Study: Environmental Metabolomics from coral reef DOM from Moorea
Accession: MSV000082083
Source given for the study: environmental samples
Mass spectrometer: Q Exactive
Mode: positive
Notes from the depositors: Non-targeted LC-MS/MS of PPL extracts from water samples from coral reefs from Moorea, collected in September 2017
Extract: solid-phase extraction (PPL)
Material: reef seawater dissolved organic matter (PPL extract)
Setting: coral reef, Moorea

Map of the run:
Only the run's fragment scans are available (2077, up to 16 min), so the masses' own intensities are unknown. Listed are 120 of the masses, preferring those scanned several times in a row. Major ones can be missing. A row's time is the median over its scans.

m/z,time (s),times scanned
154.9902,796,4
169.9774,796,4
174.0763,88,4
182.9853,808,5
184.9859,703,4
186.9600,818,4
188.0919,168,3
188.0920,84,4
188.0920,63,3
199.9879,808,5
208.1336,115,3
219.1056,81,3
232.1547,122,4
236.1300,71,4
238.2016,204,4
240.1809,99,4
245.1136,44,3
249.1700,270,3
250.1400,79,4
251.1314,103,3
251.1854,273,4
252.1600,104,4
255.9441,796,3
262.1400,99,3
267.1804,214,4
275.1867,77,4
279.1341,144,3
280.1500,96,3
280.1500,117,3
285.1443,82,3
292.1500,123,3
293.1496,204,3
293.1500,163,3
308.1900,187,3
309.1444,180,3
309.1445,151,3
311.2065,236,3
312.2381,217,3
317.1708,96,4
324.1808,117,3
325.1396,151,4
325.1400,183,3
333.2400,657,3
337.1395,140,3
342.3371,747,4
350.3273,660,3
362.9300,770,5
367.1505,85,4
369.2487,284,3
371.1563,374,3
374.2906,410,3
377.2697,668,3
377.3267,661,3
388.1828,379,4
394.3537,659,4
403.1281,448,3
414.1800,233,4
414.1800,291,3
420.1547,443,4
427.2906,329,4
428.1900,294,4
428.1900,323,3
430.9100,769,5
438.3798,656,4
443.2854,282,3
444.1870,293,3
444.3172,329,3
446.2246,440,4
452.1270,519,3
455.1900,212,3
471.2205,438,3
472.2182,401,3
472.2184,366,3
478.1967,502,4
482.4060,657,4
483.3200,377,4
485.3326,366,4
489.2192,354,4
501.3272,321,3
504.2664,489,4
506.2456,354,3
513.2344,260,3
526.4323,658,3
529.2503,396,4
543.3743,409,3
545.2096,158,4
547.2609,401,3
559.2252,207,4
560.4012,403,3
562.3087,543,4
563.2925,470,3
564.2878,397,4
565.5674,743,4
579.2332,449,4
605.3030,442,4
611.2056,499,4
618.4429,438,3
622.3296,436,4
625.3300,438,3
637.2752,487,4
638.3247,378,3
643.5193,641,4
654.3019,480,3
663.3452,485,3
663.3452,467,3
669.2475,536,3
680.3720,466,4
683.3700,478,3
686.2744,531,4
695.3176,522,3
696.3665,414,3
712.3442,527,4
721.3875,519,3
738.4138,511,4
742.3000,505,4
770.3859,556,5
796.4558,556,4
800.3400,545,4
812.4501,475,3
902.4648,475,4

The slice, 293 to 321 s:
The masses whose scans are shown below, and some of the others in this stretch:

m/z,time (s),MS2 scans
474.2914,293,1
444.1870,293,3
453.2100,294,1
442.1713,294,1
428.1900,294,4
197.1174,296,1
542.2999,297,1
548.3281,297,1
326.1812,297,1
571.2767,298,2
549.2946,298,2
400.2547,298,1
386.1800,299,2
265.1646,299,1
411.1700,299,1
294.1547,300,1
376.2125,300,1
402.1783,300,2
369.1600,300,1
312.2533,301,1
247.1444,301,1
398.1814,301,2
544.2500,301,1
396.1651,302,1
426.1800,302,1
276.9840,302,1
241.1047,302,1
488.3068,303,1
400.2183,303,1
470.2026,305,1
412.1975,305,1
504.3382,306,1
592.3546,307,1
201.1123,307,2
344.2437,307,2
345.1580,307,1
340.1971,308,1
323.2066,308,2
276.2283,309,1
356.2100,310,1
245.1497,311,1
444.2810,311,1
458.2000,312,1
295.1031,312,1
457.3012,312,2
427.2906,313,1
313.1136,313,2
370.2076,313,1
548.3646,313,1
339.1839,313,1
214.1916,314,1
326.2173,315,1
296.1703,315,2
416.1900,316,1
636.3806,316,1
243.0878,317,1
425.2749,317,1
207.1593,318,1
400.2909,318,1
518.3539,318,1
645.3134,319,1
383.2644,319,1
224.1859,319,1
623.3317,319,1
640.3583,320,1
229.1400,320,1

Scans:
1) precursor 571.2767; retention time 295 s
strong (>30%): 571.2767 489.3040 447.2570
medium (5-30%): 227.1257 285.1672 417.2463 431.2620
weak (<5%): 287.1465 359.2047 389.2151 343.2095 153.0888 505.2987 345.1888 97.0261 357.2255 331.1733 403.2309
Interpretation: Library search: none. Candidate ion formulas, none certain: C23H50NaO10P2+ 0.74. Top candidate: [M+Na]+ of C23H50O10P2. Under C23H50NaO10P2+: fragments: 359.2047 C16H32NaO7+, 287.1465 C12H24NaO6+, 285.1672 C13H26NaO5+, 227.1257 C10H20NaO4+.

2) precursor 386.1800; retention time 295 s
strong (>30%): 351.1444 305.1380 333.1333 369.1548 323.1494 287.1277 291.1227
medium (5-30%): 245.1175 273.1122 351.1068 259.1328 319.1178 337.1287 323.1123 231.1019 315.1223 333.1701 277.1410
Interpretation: Likely formula C18H24O8 ([M+NH4]+, ion C18H28NO8+).
Annotated peaks: 245.1175 C15H17O3+; 259.1328 C16H19O3+; 273.1122 C16H17O4+; 287.1277 C17H19O4+; 291.1227 C16H19O5+; 305.1380 C17H21O5+; 315.1223 C18H19O5+; 319.1178 C17H19O6+; 323.1123 C16H19O7+; 323.1494 C17H23O6+ (loss of CH5NO2); 333.1333 C18H21O6+ (loss of 2 H2O + NH3); 337.1287 C17H21O7+; 351.1444 C18H23O7+ (loss of H2O + NH3); 369.1548 C18H25O8+ (loss of NH3)

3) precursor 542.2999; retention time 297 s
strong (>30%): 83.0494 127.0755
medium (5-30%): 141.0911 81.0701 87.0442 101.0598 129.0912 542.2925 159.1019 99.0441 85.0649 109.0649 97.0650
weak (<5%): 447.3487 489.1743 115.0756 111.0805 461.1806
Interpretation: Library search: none. Candidate ion formulas, none certain: C24H48NO10S+ 0.80. Top candidate: [M+NH4]+ of C24H44O10S. Under C24H48NO10S+: peaks explained: 159.1019 C8H15O3+, 141.0911 C8H13O2+, 129.0912 C7H13O2+, 127.0755 C7H11O2+, 115.0756 C6H11O2+, 109.0649 C7H9O+, 101.0598 C5H9O2+, 99.0441 C5H7O2+, 97.0650 C6H9O+, 87.0442 C4H7O2+, 85.0649 C5H9O+, 83.0494 C5H7O+, 81.0701 C6H9+.

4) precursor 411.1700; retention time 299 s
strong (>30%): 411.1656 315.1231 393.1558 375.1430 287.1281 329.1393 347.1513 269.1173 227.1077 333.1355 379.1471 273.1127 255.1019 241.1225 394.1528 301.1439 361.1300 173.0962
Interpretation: Reads as calcium adduct ion (CaC16H34NO6Cl+).

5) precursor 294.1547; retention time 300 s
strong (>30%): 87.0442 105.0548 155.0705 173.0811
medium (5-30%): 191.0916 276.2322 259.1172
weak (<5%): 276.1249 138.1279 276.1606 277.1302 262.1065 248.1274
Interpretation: Tentatively 3R-[3R-(3R-Hydroxybutyryloxy)-butyryloxy)buteric acid, CC(O)CC(=O)OC(C)CC(=O)OC(C)CC(=O)O (C12H20O7, [M+NH4]+).
Annotated peaks: 87.0442 C4H7O2+; 105.0548 C4H9O3+ (loss of C8H15NO4); 155.0705 C8H11O3+; 173.0811 C8H13O4+ (loss of C4H11NO3); 191.0916 C8H15O5+ (loss of C4H9NO2); 259.1172 C12H19O6+ (loss of H2O + NH3)
Candidates for C12H20O7 [M+NH4]+, with the chance of each: 69% 3R-[3R-(3R-Hydroxybutyryloxy)-butyryloxy)buteric acid, CC(O)CC(=O)OC(C)CC(=O)OC(C)CC(=O)O; 31% not listed

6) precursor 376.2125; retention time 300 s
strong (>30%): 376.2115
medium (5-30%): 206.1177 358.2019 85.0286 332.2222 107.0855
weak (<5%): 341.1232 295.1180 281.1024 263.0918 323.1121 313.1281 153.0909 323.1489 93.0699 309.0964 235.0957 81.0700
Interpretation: Likely formula C21H29NO5 ([M+H]+, ion C21H30NO5+).
Annotated peaks: 81.0700 C6H9+; 85.0286 C4H5O2+; 93.0699 C7H9+; 107.0855 C8H11+; 153.0909 C9H13O2+; 206.1177 C12H16NO2+ (loss of C9H14O3); 235.0957 C13H15O4+ (loss of C8H15NO); 263.0918 C14H15O5+ (loss of C7H15N); 332.2222 C20H30NO3+ (loss of CO2); 358.2019 C21H28NO4+ (loss of H2O); 376.2115 precursor

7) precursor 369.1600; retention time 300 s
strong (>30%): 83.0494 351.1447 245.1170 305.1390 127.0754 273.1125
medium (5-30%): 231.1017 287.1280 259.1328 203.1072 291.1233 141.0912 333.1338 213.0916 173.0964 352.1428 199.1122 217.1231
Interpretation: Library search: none. No formula scored well. Fragments with one fitting formula: 141.0912 C8H13O2+, 127.0754 C7H11O2+, 83.0494 C5H7O+.

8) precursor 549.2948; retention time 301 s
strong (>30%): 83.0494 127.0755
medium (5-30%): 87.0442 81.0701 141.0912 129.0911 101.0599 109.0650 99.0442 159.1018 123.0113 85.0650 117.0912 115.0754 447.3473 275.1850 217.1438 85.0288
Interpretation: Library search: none. Candidate ion formulas, none certain: C25H46N2O9P+ 0.55. Top candidate: [M+H]+ of C25H45N2O9P. Under C25H46N2O9P+: assigned ions: 275.1850 C14H27O5+, 217.1438 C11H21O4+, 159.1018 C8H15O3+, 141.0912 C8H13O2+, 129.0911 C7H13O2+, 127.0755 C7H11O2+, 117.0912 C6H13O2+, 115.0754 C6H11O2+, 109.0650 C7H9O+, 101.0599 C5H9O2+, 99.0442 C5H7O2+, 87.0442 C4H7O2+, 85.0650 C5H9O+, 85.0288 C4H5O2+, 83.0494 C5H7O+, 81.0701 C6H9+.

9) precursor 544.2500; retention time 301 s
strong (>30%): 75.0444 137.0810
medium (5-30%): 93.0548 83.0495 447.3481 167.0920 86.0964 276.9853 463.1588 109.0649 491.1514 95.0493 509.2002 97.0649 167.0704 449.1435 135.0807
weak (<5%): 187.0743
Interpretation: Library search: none. Candidate ion formulas, none certain: C24H38N3O11+ 0.13. Fragments with one fitting formula: 167.0920 C6H15O5+, 137.0810 C5H13O4+, 135.0807 C9H11O+, 109.0649 C7H9O+, 97.0649 C6H9O+, 95.0493 C6H7O+, 93.0548 C3H9O3+, 86.0964 C5H12N+, 83.0495 C5H7O+, 75.0444 C3H7O2+.

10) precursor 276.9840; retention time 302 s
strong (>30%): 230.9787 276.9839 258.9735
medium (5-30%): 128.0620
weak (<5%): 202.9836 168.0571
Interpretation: Reads as inorganic or metal-containing ion.

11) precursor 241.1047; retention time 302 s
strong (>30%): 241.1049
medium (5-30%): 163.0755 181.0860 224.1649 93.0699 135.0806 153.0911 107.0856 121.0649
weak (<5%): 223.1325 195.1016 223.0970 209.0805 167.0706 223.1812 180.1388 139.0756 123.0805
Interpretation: Likely formula C10H18O5 ([M+Na]+, ion C10H18NaO5+).
Annotated peaks: 93.0699 C7H9+; 107.0856 C8H11+; 121.0649 C8H9O+; 123.0805 C8H11O+; 135.0806 C9H11O+; 139.0756 C8H11O2+; 153.0911 C9H13O2+; 163.0755 C10H11O2+; 167.0706 C9H11O3+; 181.0860 C10H13O3+; 241.1049 precursor

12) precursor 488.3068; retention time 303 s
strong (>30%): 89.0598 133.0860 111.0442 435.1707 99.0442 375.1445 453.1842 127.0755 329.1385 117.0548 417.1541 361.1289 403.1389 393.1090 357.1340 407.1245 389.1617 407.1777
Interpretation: Composition C21H46NO11+; not identified further. A better scan would help confirm this. Some main peaks are unassigned, so the spectrum may be mixed.

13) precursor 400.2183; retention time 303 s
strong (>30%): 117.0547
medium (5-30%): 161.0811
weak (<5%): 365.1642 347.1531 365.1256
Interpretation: [M+NH4]+ of C16H30O10; a weak lead is COC(=O)COCCOCCOCCOCCOCCOCC(=O)OC or something close to it. Likely class: Carboxylic acids and derivatives. A better scan would help confirm this.
Annotated peaks: 117.0547 C5H9O3+; 161.0811 C7H13O4+
Candidates for C16H30O10 [M+NH4]+, with the chance of each: 6% COC(=O)COCCOCCOCCOCCOCCOCC(=O)OC; 6% O=C(O)CCOCCOCCOCCOCCOCCOCCC(=O)O; 88% not listed

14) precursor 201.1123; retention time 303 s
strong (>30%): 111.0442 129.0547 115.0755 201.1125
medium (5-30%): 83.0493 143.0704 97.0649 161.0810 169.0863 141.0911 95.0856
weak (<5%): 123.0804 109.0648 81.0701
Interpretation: Level 3: related to the [M+H]+ ion of mesifurane, COC1=C(C)OC(C)C1=O, with +C3H6O (+58.0419 Da). Formula C10H16O4, [M+H]+. Treat the relationship as a lead only.
Annotated peaks: 83.0493 C5H7O+ (loss of C5H10O3); 97.0649 C6H9O+ (loss of C4H8O3); 111.0442 C6H7O2+ (loss of C4H10O2); 115.0755 C6H11O2+ (loss of C4H6O2); 123.0804 C8H11O+ (loss of C2H6O3); 129.0547 C6H9O3+ (loss of C4H8O); 141.0911 C8H13O2+ (loss of C2H4O2); 143.0704 C7H11O3+ (loss of C3H6O); 169.0863 C9H13O3+ (loss of CH4O); 201.1125 precursor

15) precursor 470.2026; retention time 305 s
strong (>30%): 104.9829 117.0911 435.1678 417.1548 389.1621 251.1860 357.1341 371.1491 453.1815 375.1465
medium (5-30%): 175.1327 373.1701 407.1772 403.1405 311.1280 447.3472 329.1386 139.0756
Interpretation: Likely formula C22H28O10 ([M+NH4]+, ion C22H32NO10+).
Annotated peaks: 104.9829 C2HO5+; 117.0911 C6H13O2+; 139.0756 C8H11O2+; 175.1327 C9H19O3+; 251.1860 C12H27O5+; 311.1280 C19H19O4+; 329.1386 C19H21O5+; 357.1341 C20H21O6+; 371.1491 C21H23O6+; 403.1405 C21H23O8+; 417.1548 C22H25O8+ (loss of 2 H2O + NH3)

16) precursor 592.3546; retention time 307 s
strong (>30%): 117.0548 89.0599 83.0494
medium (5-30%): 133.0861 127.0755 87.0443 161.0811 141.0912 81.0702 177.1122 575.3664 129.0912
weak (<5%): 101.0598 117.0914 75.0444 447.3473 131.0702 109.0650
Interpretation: Tentatively COC(=O)COCCOCCOCCOCCOCCOCCOCCOCCOCCOCCOCCO (C25H50O14, [M+NH4]+).
Annotated peaks: 81.0702 C6H9+; 83.0494 C5H7O+; 87.0443 C4H7O2+; 89.0599 C4H9O2+; 101.0598 C5H9O2+; 117.0548 C5H9O3+; 117.0914 C6H13O2+; 127.0755 C7H11O2+; 129.0912 C7H13O2+; 133.0861 C6H13O3+; 141.0912 C8H13O2+; 161.0811 C7H13O4+; 177.1122 C8H17O4+
Candidates for C25H50O14 [M+NH4]+, with the chance of each: 70% COC(=O)COCCOCCOCCOCCOCCOCCOCCOCCOCCOCCOCCO; 30% not listed

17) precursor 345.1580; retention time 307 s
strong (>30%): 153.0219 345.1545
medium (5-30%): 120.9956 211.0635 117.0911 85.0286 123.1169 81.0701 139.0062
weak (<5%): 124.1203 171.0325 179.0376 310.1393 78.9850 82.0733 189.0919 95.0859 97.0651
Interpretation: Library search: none. No formula scored well. Fragments with one fitting formula: 123.1169 C9H15+, 117.0911 C6H13O2+, 85.0286 C4H5O2+, 81.0701 C6H9+.

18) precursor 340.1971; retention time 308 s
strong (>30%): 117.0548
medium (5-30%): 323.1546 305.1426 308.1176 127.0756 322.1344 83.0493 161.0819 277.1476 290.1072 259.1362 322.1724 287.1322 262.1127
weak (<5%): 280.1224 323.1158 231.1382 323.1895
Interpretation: Tentative composition C14H30NO8+.
Annotated peaks: 83.0493 C5H7O+; 117.0548 C5H9O3+; 127.0756 C7H11O2+; 161.0819 C7H13O4+ (loss of C7H17NO4)

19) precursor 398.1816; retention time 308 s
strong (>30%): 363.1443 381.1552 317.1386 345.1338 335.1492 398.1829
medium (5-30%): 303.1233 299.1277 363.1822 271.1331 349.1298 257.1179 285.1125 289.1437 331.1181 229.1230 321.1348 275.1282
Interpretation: Likely formula C19H24O8 ([M+NH4]+, ion C19H28NO8+).
Annotated peaks: 229.1230 C15H17O2+ (loss of C4H11NO6); 257.1179 C16H17O3+; 271.1331 C17H19O3+; 275.1282 C16H19O4+ (loss of C3H9NO4); 285.1125 C17H17O4+; 289.1437 C17H21O4+ (loss of C2H7NO4); 299.1277 C18H19O4+; 303.1233 C17H19O5+; 317.1386 C18H21O5+; 331.1181 C18H19O6+; 335.1492 C18H23O6+ (loss of CH5NO2); 345.1338 C19H21O6+ (loss of 2 H2O + NH3); 363.1443 C19H23O7+ (loss of H2O + NH3); 381.1552 C19H25O8+ (loss of NH3); 398.1829 precursor

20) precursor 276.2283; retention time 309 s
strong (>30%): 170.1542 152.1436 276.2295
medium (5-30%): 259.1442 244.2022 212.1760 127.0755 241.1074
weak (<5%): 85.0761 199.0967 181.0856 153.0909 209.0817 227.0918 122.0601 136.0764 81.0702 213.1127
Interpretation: Tentative composition C13H30N3O3+. This ion alone may not settle the call.
Annotated peaks: 127.0755 C7H11O2+; 152.1436 C10H18N+; 170.1542 C10H20NO+ (loss of C3H10N2O2); 212.1760 C11H22N3O+; 244.2022 C12H26N3O2+ (loss of CH4O); 276.2295 precursor

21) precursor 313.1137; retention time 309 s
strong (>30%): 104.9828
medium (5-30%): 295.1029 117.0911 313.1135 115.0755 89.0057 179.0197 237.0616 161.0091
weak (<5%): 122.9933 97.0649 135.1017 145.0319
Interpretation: Likely formula C12H24O5S2 ([M+H]+, ion C12H25O5S2+).
Annotated peaks: 89.0057 C3H5OS+; 115.0755 C6H11O2+ (loss of C6H14O3S2); 117.0911 C6H13O2+ (loss of C6H12O3S2); 122.9933 C3H7OS2+ (loss of C9H18O4); 161.0091 C6H9OS2+; 179.0197 C6H11O2S2+ (loss of C6H14O3); 237.0616 C9H17O3S2+ (loss of C3H8O2); 295.1029 C12H23O4S2+ (loss of H2O); 313.1135 precursor

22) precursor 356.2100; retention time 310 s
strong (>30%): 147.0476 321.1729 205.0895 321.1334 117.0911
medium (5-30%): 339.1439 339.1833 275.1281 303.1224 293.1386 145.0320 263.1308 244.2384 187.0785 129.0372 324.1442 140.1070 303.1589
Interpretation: Likely formula C15H30O6S ([M+NH4]+, ion C15H34NO6S+).
Annotated peaks: 117.0911 C6H13O2+; 129.0372 C6H9OS+; 145.0320 C6H9O2S+; 147.0476 C6H11O2S+; 187.0785 C9H15O2S+; 263.1308 C12H23O4S+; 321.1729 C15H29O5S+ (loss of H2O + NH3); 339.1833 C15H31O6S+ (loss of NH3)

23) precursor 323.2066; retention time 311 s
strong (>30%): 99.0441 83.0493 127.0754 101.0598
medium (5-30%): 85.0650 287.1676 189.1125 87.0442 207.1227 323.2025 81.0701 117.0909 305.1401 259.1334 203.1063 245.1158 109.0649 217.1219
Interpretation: Composition C15H31O7+; not identified further.
Annotated peaks: 81.0701 C6H9+; 83.0493 C5H7O+; 85.0650 C5H9O+; 87.0442 C4H7O2+; 99.0441 C5H7O2+; 101.0598 C5H9O2+; 109.0649 C7H9O+; 117.0909 C6H13O2+; 127.0754 C7H11O2+; 189.1125 C9H17O4+ (loss of C6H14O3); 207.1227 C9H19O5+ (loss of C6H12O2)

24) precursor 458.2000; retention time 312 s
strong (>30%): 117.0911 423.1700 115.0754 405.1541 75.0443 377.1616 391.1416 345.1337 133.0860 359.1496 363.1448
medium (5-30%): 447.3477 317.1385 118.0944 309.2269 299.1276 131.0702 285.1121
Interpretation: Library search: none. No formula scored well. Fragments with one fitting formula: 133.0860 C6H13O3+, 131.0702 C6H11O3+, 117.0911 C6H13O2+, 115.0754 C6H11O2+, 75.0443 C3H7O2+. Commonly read as 133.0860 (polyethylene glycol unit), though other structures fit.

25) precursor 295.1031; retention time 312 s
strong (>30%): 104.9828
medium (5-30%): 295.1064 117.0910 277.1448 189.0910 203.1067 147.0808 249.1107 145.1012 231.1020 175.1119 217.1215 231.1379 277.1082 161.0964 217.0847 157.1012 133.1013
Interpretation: Comes out with scan 21, and the two masses fit one molecule, C12H24O5S2, as [M+H]+ there and [M+H-H2O]+ here. So this ion is probably C12H23O4S2+.
Annotated peaks: 104.9828 C3H5S2+ (loss of C9H18O4); 117.0910 C6H13O2+ (loss of C6H10O2S2); 133.1013 C10H13+; 145.1012 C11H13+; 147.0808 C10H11O+; 157.1012 C12H13+; 161.0964 C11H13O+; 175.1119 C12H15O+; 295.1064 precursor

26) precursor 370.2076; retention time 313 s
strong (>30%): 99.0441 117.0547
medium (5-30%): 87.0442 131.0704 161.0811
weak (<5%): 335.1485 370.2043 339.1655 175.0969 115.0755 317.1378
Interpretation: [M+NH4]+ of C15H28O9; a weak lead is COC(=O)CCOCCOCCOCCOCCOCCC(=O)O or something close to it.
Annotated peaks: 87.0442 C4H7O2+; 99.0441 C5H7O2+; 117.0547 C5H9O3+; 131.0704 C6H11O3+; 161.0811 C7H13O4+; 370.2043 precursor
Candidates for C15H28O9 [M+NH4]+, with the chance of each: 36% COC(=O)CCOCCOCCOCCOCCOCCC(=O)O; 16% COC(=O)CCOCCOCCOCCOCCOCC(=O)OC; 48% not listed

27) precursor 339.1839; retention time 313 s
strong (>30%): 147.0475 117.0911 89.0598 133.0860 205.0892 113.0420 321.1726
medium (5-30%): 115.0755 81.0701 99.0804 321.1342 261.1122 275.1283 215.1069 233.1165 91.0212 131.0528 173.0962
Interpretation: Appears at about the same time as scan 22, and the two masses fit one molecule, C15H30O6S, as [M+NH4]+ there and [M+H]+ here. That would make the ion C15H31O6S+.
Annotated peaks: 81.0701 C6H9+; 89.0598 C4H9O2+; 91.0212 C3H7OS+; 99.0804 C6H11O+; 113.0420 C6H9S+; 115.0755 C6H11O2+; 117.0911 C6H13O2+; 131.0528 C6H11OS+; 133.0860 C6H13O3+; 147.0475 C6H11O2S+ (loss of C9H20O4); 173.0962 C12H13O+; 205.0892 C9H17O3S+ (loss of C6H14O3); 321.1726 C15H29O5S+ (loss of H2O)

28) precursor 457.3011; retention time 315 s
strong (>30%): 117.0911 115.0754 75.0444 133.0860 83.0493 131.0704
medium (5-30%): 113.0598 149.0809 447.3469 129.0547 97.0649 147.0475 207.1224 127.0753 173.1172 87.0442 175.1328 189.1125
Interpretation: Likely formula C21H44O10 ([M+H]+, ion C21H45O10+).
Annotated peaks: 75.0444 C3H7O2+; 83.0493 C5H7O+; 87.0442 C4H7O2+; 97.0649 C6H9O+; 113.0598 C6H9O2+; 115.0754 C6H11O2+; 117.0911 C6H13O2+; 127.0753 C7H11O2+; 129.0547 C6H9O3+; 131.0704 C6H11O3+; 133.0860 C6H13O3+; 149.0809 C6H13O4+; 173.1172 C9H17O3+; 175.1328 C9H19O3+; 189.1125 C9H17O4+; 207.1224 C9H19O5+

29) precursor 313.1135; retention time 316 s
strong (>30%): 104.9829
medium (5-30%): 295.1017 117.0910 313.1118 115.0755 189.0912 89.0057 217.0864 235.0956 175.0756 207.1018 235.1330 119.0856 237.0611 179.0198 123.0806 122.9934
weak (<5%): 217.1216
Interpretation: Tentative composition C12H25O5S2+. A better scan would help confirm this.
Annotated peaks: 89.0057 C3H5OS+; 115.0755 C6H11O2+ (loss of C6H14O3S2); 117.0910 C6H13O2+ (loss of C6H12O3S2); 119.0856 C9H11+; 122.9934 C3H7OS2+ (loss of C9H18O4); 123.0806 C8H11O+; 179.0198 C6H11O2S2+ (loss of C6H14O3); 237.0611 C9H17O3S2+ (loss of C3H8O2); 313.1118 precursor

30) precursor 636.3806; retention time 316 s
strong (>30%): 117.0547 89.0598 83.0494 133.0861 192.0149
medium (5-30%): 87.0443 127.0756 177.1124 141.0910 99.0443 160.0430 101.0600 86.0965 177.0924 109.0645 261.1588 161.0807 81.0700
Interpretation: Tentative composition C27H58NO15+. Likely class: Carboxylic acids and derivatives.
Annotated peaks: 81.0700 C6H9+; 83.0494 C5H7O+; 87.0443 C4H7O2+; 89.0598 C4H9O2+; 99.0443 C5H7O2+; 101.0600 C5H9O2+; 109.0645 C7H9O+; 117.0547 C5H9O3+; 127.0756 C7H11O2+; 133.0861 C6H13O3+; 141.0910 C8H13O2+; 161.0807 C7H13O4+; 177.1124 C8H17O4+; 192.0149 C5H6NO7+

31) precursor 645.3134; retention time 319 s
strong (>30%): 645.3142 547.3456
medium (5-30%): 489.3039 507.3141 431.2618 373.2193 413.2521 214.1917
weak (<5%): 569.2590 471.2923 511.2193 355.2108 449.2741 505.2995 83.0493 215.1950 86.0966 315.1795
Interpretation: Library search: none. No formula scored well. Fragments with one fitting formula: 86.0966 C5H12N+, 83.0493 C5H7O+.

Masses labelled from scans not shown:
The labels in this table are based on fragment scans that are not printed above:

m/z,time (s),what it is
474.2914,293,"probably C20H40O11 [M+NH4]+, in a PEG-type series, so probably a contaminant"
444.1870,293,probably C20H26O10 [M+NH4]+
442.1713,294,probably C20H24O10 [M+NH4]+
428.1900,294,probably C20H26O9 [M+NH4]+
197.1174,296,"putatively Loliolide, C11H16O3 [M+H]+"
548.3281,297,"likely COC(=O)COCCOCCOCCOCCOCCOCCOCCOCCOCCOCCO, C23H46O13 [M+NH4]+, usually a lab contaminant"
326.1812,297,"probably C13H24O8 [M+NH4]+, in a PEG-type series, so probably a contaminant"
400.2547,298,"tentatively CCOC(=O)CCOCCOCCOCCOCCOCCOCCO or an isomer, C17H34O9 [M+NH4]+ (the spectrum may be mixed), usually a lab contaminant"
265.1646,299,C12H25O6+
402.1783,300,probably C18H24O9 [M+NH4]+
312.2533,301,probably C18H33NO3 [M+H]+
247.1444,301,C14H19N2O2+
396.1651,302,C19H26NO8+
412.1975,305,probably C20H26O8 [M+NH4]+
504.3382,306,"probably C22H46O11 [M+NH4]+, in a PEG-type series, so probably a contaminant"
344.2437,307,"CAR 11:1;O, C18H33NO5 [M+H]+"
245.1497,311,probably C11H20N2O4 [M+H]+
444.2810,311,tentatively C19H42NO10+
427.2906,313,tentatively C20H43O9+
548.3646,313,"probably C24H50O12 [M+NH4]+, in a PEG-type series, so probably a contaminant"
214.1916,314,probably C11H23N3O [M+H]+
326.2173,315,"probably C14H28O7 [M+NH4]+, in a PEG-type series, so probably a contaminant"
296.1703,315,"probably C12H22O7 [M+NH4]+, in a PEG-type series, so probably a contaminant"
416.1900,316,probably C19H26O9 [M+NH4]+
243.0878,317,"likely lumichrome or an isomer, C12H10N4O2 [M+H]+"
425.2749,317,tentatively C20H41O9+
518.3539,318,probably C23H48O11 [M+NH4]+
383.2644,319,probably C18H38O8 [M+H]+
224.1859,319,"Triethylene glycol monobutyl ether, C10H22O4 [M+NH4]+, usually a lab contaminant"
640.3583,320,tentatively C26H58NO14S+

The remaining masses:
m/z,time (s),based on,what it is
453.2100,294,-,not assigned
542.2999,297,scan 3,not assigned
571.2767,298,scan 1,not assigned
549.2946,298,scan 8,not assigned
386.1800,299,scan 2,probably C18H24O8 [M+NH4]+
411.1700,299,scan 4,probably a calcium adduct ion
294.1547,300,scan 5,"tentatively 3R-[3R-(3R-Hydroxybutyryloxy)-butyryloxy)buteric acid, C12H20O7 [M+NH4]+"
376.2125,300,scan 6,probably C21H29NO5 [M+H]+
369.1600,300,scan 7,not assigned
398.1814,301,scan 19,probably C19H24O8 [M+NH4]+
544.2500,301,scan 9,not assigned
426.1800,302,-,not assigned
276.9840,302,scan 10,probably an inorganic or metal-containing ion
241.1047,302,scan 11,probably C10H18O5 [M+Na]+
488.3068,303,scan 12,probably C21H46NO11+ (the spectrum may be mixed)
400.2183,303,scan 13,"tentatively COC(=O)COCCOCCOCCOCCOCCOCC(=O)OC or an isomer, C16H30O10 [M+NH4]+, usually a lab contaminant"
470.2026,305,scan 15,probably C22H28O10 [M+NH4]+
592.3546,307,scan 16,"tentatively COC(=O)COCCOCCOCCOCCOCCOCCOCCOCCOCCOCCOCCO, C25H50O14 [M+NH4]+, usually a lab contaminant"
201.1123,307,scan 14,probably C10H16O4 [M+H]+
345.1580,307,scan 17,not assigned
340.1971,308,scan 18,"tentatively C14H30NO8+, in a PEG-type series, so probably a contaminant"
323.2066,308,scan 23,C15H31O7+
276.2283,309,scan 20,tentatively C13H30N3O3+
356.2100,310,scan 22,probably C15H30O6S [M+NH4]+
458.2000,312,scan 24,not assigned
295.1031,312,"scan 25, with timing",probably [M+H-H2O]+ of the molecule that gives 313.1136 (C12H24O5S2)
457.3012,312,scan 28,probably C21H44O10 [M+H]+
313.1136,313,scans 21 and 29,probably C12H24O5S2 [M+H]+
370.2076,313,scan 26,"tentatively COC(=O)CCOCCOCCOCCOCCOCCC(=O)O or an isomer, C15H28O9 [M+NH4]+, usually a lab contaminant"
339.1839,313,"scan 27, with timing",probably [M+H]+ of the molecule that gives 356.2100 (C15H30O6S)
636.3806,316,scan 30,tentatively C27H58NO15+
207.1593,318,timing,"probably [M+H]+ of the molecule that gives 224.1859 (Triethylene glycol monobutyl ether), usually a lab contaminant"
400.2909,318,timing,probably [M+NH4]+ of the molecule that gives 383.2644 (C18H38O8)
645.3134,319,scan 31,not assigned
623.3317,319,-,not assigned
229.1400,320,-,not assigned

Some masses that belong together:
- At 310 s, 2 masses probably come from one molecule, C15H30O6S: 356.2100 [M+NH4]+ and 339.1839 [M+H]+.
- At 313 s, 2 masses probably come from one molecule, C12H24O5S2: 313.1136 [M+H]+ and 295.1031 [M+H-H2O]+.
- At 319 s, 2 masses probably come from one molecule, C18H38O8: 383.2644 [M+H]+ and 400.2909 [M+NH4]+.
- At 319 s, 2 masses probably come from one molecule, Triethylene glycol monobutyl ether (C10H22O4), usually a lab contaminant: 224.1859 [M+NH4]+ and 207.1593 [M+H]+.